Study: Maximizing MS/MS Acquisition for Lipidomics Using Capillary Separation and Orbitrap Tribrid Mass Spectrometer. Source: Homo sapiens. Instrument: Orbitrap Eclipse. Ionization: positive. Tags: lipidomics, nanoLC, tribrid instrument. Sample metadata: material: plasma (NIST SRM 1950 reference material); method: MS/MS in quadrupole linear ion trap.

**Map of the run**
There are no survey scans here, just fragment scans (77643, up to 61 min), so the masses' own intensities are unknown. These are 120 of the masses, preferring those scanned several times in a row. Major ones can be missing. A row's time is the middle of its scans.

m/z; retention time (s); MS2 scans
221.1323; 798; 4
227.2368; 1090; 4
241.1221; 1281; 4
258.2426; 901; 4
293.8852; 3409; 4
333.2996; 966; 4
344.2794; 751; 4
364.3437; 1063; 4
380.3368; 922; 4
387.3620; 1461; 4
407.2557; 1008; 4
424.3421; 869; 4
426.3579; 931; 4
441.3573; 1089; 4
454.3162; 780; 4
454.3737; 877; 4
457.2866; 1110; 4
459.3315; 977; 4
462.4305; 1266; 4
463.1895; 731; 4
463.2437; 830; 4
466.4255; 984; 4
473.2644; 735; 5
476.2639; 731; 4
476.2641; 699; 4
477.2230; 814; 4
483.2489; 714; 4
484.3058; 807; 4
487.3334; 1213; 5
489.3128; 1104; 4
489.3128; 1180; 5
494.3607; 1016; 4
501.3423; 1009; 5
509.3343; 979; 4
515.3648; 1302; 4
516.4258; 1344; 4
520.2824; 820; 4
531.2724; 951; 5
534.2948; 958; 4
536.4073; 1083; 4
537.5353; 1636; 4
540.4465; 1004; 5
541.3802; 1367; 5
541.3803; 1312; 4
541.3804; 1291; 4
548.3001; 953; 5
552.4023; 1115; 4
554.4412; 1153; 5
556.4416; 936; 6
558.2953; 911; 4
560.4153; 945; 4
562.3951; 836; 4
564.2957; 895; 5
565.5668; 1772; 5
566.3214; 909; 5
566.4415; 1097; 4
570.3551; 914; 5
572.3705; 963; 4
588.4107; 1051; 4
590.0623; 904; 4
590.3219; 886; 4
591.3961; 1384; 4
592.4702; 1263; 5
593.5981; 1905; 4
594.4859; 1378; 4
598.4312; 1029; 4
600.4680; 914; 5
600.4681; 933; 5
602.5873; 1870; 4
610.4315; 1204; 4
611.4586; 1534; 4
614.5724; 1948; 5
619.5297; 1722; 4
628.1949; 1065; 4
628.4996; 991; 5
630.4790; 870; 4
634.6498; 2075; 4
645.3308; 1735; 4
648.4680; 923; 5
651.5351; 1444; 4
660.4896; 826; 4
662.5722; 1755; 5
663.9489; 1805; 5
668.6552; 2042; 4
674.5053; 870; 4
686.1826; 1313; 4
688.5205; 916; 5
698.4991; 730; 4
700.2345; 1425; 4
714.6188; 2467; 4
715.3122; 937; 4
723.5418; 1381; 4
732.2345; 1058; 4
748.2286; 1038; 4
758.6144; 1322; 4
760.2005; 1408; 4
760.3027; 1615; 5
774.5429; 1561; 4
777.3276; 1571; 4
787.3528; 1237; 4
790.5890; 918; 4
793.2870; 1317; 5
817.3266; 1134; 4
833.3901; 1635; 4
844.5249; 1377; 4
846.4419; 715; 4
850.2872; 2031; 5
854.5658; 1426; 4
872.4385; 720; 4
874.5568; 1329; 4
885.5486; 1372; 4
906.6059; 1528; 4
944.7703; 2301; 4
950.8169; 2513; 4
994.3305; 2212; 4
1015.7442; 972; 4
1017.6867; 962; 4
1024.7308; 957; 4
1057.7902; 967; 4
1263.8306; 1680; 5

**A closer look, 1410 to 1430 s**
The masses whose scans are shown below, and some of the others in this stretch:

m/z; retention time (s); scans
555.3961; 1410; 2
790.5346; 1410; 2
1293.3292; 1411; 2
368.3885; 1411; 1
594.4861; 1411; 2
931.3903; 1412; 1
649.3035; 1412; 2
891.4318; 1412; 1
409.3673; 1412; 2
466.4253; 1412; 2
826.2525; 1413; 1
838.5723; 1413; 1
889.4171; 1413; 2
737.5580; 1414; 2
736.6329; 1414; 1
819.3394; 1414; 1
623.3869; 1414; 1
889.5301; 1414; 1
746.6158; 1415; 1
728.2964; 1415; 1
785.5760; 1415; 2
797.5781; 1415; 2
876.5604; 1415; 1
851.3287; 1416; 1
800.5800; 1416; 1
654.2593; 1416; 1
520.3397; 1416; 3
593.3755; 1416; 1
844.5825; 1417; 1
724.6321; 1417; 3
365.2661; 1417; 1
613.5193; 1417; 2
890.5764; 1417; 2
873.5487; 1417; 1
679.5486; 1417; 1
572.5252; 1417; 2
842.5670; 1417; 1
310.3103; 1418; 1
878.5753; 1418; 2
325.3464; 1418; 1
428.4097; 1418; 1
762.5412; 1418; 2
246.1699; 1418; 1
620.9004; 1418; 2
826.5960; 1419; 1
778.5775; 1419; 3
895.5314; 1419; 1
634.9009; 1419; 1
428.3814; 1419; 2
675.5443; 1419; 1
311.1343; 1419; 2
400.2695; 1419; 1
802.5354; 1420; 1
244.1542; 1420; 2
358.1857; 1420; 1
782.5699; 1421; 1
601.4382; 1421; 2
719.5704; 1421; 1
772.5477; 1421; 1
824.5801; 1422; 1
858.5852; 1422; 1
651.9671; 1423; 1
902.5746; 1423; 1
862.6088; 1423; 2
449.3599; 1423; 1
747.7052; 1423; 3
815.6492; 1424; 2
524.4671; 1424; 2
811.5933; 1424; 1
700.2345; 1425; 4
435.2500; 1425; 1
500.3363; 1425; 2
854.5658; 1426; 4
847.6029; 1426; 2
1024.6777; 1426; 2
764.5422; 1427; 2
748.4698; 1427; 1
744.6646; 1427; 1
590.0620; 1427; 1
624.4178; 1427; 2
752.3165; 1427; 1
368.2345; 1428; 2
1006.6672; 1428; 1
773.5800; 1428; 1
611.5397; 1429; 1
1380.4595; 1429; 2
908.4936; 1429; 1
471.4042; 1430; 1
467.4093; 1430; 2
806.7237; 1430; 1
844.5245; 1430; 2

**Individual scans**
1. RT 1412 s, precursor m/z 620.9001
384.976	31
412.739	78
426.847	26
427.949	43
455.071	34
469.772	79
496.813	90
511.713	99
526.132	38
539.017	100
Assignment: Reads as inorganic or metal-containing ion. (p = 0.65)

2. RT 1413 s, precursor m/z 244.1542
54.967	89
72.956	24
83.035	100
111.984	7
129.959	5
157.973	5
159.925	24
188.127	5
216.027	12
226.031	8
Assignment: Best ion formula, uncertain: C12H22NO4+. Much of the strong signal is not assigned to this ion.

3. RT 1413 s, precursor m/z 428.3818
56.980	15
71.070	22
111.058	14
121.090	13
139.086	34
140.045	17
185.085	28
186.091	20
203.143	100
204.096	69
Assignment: Unknown.

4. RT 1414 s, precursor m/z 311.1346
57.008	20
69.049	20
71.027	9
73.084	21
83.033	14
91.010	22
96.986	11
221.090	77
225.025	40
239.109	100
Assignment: Reads as siloxane background ion. A better scan would help confirm this. (p = 0.93)

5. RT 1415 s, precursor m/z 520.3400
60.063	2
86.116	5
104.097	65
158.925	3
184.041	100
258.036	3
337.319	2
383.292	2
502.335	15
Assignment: Best ion formula, uncertain: C26H51NO7P+. A better scan would help confirm this.

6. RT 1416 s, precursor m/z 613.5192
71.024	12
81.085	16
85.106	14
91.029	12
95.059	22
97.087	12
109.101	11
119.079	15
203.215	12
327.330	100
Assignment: Best ion formula, uncertain: C40H69O4+. Much of the strong signal is not assigned to this ion.

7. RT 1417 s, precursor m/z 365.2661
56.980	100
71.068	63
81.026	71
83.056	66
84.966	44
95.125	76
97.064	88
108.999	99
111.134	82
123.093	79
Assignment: No annotation.

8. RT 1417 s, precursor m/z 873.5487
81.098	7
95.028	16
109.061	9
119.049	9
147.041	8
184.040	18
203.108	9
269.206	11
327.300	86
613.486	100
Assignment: Best ion formula, uncertain: C46H82O13P+. A better scan would help confirm this. Much of the strong signal is not assigned to this ion.

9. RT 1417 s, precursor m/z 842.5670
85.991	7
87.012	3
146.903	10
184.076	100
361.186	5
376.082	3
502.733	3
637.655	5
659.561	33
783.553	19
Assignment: Composition C47H82NNaO8P+; not identified further. (p = 0.93). Class: Glycerophospholipids. Another ion of the same compound would help confirm this.
Peaks:
  184.076: C12H10NO+

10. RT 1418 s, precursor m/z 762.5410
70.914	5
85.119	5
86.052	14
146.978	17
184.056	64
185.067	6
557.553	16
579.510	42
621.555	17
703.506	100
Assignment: Composition C42H78NNaO7P+; not identified further. (p = 0.96). Class: Glycerophospholipids. A better scan would help confirm this.
Peaks:
  557.553: C38H71NO+•
  703.506: C42H72O6P+

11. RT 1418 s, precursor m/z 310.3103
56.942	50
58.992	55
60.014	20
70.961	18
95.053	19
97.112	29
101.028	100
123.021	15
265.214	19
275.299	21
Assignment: Best ion formula, uncertain: C20H40NO+. Much of the strong signal is not assigned to this ion.

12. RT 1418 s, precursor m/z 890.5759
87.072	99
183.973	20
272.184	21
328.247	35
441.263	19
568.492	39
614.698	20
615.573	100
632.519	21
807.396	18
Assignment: Best ion formula, uncertain: C46H85NO13P+. A better scan would help confirm this. (p = 0.72).
Peaks:
  272.184: C14H26NO4+
  328.247: C18H34NO4+
  441.263: C27H37O5+
  568.492: C34H66NO5+
  615.573: C44H73N+•

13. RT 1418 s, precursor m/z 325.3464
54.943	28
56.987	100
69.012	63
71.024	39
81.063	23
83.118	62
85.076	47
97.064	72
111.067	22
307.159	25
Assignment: No annotation.

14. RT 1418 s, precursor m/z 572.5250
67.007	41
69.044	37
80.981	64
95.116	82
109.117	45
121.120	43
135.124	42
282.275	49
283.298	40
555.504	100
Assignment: Best ion formula, uncertain: C34H70NO5+. Much of the strong signal is not assigned to this ion.

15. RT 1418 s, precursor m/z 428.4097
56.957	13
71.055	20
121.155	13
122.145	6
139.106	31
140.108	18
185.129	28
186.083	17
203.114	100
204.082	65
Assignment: Best ion formula, uncertain: C26H54NO3+. Much of the strong signal is not assigned to this ion.

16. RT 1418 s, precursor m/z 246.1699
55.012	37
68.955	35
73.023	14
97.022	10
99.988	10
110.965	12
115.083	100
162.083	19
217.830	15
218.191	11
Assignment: Best ion formula, uncertain: C12H24NO4+.

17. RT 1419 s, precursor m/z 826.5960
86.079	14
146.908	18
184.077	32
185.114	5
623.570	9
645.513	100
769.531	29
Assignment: Best ion formula, uncertain: C46H85NO9P+. (p = 0.74)

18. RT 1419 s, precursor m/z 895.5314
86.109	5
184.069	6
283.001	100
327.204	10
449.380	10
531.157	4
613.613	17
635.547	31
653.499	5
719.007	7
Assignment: Tentatively the lipid PI 37:4 (C46H81O13P, [M+Na]+). Another ion of the same compound would help confirm this. (p = 0.67).
Peaks:
  327.204: C16H33NaO3P+
  531.157: C21H33NaO12P+
  635.547: C38H77NaO3P+

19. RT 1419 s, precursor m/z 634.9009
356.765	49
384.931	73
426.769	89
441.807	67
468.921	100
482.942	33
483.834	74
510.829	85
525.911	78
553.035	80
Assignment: Reads as inorganic or metal-containing ion. (p = 0.65)

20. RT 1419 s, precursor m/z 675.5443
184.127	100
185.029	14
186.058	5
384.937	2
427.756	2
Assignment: Best ion formula, uncertain: C37H76N2O6P+. A better scan would help confirm this. Much of the strong signal is not assigned to this ion.

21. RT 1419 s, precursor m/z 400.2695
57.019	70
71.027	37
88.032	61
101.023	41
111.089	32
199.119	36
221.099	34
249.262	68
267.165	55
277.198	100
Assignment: Best ion formula, uncertain: C21H38NO6+. A better scan would help confirm this. Much of the strong signal is not assigned to this ion.

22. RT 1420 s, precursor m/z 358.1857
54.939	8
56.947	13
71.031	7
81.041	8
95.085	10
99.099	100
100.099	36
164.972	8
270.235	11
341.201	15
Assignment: Best ion formula, uncertain: C17H28NO7+. A better scan would help confirm this. Much of the strong signal is not assigned to this ion.

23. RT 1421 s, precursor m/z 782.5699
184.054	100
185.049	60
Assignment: Best ion formula, uncertain: C44H81NO8P+.

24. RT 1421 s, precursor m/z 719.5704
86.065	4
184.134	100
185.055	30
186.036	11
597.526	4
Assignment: Best ion formula, uncertain: C39H80N2O7P+. A better scan would help confirm this.

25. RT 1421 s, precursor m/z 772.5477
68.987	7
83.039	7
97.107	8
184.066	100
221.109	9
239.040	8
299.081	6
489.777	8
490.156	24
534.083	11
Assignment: Best ion formula, uncertain: C42H79NO9P+. A better scan would help confirm this.

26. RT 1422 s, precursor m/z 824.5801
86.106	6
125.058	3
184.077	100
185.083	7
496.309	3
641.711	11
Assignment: Composition C46H83NO9P+; not identified further.

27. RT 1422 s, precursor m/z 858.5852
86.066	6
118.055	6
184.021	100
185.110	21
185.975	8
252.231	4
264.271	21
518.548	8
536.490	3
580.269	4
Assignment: Best ion formula, uncertain: C46H85NO11P+. (p = 0.78) Class: Glycerophospholipids. A better scan would help confirm this.

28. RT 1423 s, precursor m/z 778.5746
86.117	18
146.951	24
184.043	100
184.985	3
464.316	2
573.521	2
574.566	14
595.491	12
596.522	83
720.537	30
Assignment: Best ion formula, uncertain: C45H81NO7P+. A better scan would help confirm this.

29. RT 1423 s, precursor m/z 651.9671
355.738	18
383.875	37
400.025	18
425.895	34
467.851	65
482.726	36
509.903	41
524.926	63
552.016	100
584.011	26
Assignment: Reads as inorganic or metal-containing ion. (p = 0.65)

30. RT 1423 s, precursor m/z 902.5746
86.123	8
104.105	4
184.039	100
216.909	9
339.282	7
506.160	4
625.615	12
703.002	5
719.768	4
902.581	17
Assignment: Best ion formula, uncertain: C47H85NO13P+. (p = 0.57).
Peaks:
  184.039: C11H6NO2+
  625.615: C43H79NO+•
  902.581: C47H85NO13P+ precursor

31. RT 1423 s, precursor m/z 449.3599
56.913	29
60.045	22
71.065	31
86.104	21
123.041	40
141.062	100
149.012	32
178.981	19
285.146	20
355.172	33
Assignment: Best ion formula, uncertain: C26H50NaO4+. Another ion of the same compound would help confirm this. Much of the strong signal is not assigned to this ion.

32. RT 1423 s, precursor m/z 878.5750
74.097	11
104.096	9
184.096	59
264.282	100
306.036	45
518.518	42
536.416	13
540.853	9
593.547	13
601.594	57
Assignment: Best ion formula, uncertain: C45H85NO13P+. A better scan would help confirm this.

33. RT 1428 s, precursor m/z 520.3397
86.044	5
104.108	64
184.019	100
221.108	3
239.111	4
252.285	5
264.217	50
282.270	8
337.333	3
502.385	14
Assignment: Best ion formula, uncertain: C26H51NO7P+.

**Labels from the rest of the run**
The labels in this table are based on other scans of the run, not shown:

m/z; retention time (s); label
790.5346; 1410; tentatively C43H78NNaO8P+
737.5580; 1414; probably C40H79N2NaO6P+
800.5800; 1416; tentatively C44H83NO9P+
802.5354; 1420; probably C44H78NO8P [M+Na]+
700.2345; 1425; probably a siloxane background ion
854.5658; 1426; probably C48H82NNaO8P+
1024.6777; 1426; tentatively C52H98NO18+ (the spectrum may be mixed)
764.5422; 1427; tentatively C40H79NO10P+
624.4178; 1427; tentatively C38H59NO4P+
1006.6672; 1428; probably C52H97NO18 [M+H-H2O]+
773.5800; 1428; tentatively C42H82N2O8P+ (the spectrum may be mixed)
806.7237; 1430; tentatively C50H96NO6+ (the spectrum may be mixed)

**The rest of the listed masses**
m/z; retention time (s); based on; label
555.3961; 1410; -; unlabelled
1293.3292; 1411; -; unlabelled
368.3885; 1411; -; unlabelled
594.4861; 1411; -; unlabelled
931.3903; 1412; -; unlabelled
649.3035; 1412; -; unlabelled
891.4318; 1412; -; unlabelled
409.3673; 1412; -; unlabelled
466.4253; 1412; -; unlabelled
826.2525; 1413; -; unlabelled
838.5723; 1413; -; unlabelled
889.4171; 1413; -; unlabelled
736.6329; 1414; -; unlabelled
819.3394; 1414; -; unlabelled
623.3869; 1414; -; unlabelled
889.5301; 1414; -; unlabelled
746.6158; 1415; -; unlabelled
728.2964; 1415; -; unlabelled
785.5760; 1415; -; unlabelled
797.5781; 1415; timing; probably [M+NH4]+ of the molecule that gives 802.5354 (C44H78NO8P)
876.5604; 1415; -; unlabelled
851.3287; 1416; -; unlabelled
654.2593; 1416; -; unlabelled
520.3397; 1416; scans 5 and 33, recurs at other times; tentatively C26H51NO7P+ (perhaps background, or a peak's tail)
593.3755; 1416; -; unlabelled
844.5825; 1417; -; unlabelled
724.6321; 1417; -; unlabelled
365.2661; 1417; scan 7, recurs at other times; unlabelled (perhaps background, or a peak's tail)
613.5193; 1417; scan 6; tentatively C40H69O4+ (the spectrum may be mixed)
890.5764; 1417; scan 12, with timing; probably [M+NH4]+ of the molecule that gives 895.5314 (tentatively PI 37:4)
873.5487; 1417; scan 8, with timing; probably [M+H]+ of the molecule that gives 895.5314 (tentatively PI 37:4)
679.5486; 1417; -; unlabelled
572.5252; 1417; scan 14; tentatively C34H70NO5+ (the spectrum may be mixed)
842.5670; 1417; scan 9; probably C47H82NNaO8P+
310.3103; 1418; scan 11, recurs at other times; tentatively C20H40NO+ (the spectrum may be mixed) (perhaps background, or a peak's tail)
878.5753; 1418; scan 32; tentatively C45H85NO13P+
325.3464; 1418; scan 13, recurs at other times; unlabelled (perhaps background, or a peak's tail)
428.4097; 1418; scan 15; tentatively C26H54NO3+ (the spectrum may be mixed)
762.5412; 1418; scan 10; probably C42H78NNaO7P+
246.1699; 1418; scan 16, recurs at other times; tentatively C12H24NO4+ (perhaps background, or a peak's tail)
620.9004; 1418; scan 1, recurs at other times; probably an inorganic or metal-containing ion (perhaps background, or a peak's tail)
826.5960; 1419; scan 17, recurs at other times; tentatively C46H85NO9P+ (perhaps background, or a peak's tail)
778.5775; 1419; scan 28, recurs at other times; tentatively C45H81NO7P+ (perhaps background, or a peak's tail)
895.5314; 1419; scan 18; tentatively PI 37:4, C46H81O13P [M+Na]+
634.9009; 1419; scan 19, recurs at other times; probably an inorganic or metal-containing ion (perhaps background, or a peak's tail)
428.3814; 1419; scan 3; unlabelled
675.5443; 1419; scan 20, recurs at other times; tentatively C37H76N2O6P+ (the spectrum may be mixed) (perhaps background, or a peak's tail)
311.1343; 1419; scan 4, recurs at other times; probably a siloxane background ion (perhaps background, or a peak's tail)
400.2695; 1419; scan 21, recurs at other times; tentatively C21H38NO6+ (the spectrum may be mixed) (perhaps background, or a peak's tail)
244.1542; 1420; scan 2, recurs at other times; tentatively C12H22NO4+ (the spectrum may be mixed) (perhaps background, or a peak's tail)
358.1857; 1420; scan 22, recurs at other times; tentatively C17H28NO7+ (the spectrum may be mixed) (perhaps background, or a peak's tail)
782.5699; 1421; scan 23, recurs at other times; tentatively C44H81NO8P+ (perhaps background, or a peak's tail)
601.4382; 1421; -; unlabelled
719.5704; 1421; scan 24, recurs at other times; tentatively C39H80N2O7P+ (perhaps background, or a peak's tail)
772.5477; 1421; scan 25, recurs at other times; tentatively C42H79NO9P+ (perhaps background, or a peak's tail)
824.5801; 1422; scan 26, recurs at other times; probably C46H83NO9P+ (perhaps background, or a peak's tail)
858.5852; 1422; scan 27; tentatively C46H85NO11P+
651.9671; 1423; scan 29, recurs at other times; probably an inorganic or metal-containing ion (perhaps background, or a peak's tail)
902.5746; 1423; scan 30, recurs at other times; tentatively C47H85NO13P+ (perhaps background, or a peak's tail)
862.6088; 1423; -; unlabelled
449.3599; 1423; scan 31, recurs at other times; tentatively C26H50NaO4+ (the spectrum may be mixed) (perhaps background, or a peak's tail)
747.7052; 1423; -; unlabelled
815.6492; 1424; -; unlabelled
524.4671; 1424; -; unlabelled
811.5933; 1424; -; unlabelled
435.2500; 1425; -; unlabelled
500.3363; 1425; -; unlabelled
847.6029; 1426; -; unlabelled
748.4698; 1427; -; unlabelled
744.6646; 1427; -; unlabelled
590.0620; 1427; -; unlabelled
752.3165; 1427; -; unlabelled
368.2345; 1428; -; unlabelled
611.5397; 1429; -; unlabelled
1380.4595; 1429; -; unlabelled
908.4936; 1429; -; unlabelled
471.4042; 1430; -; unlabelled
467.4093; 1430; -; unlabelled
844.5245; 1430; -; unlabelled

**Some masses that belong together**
- At 1419 s, 3 masses probably come from one molecule, tentatively PI 37:4 (C46H81O13P): 895.5314 [M+Na]+, 873.5487 [M+H]+ and 890.5764 [M+NH4]+.
- At 1420 s, 2 masses probably come from one molecule, C44H78NO8P: 802.5354 [M+Na]+ and 797.5781 [M+NH4]+.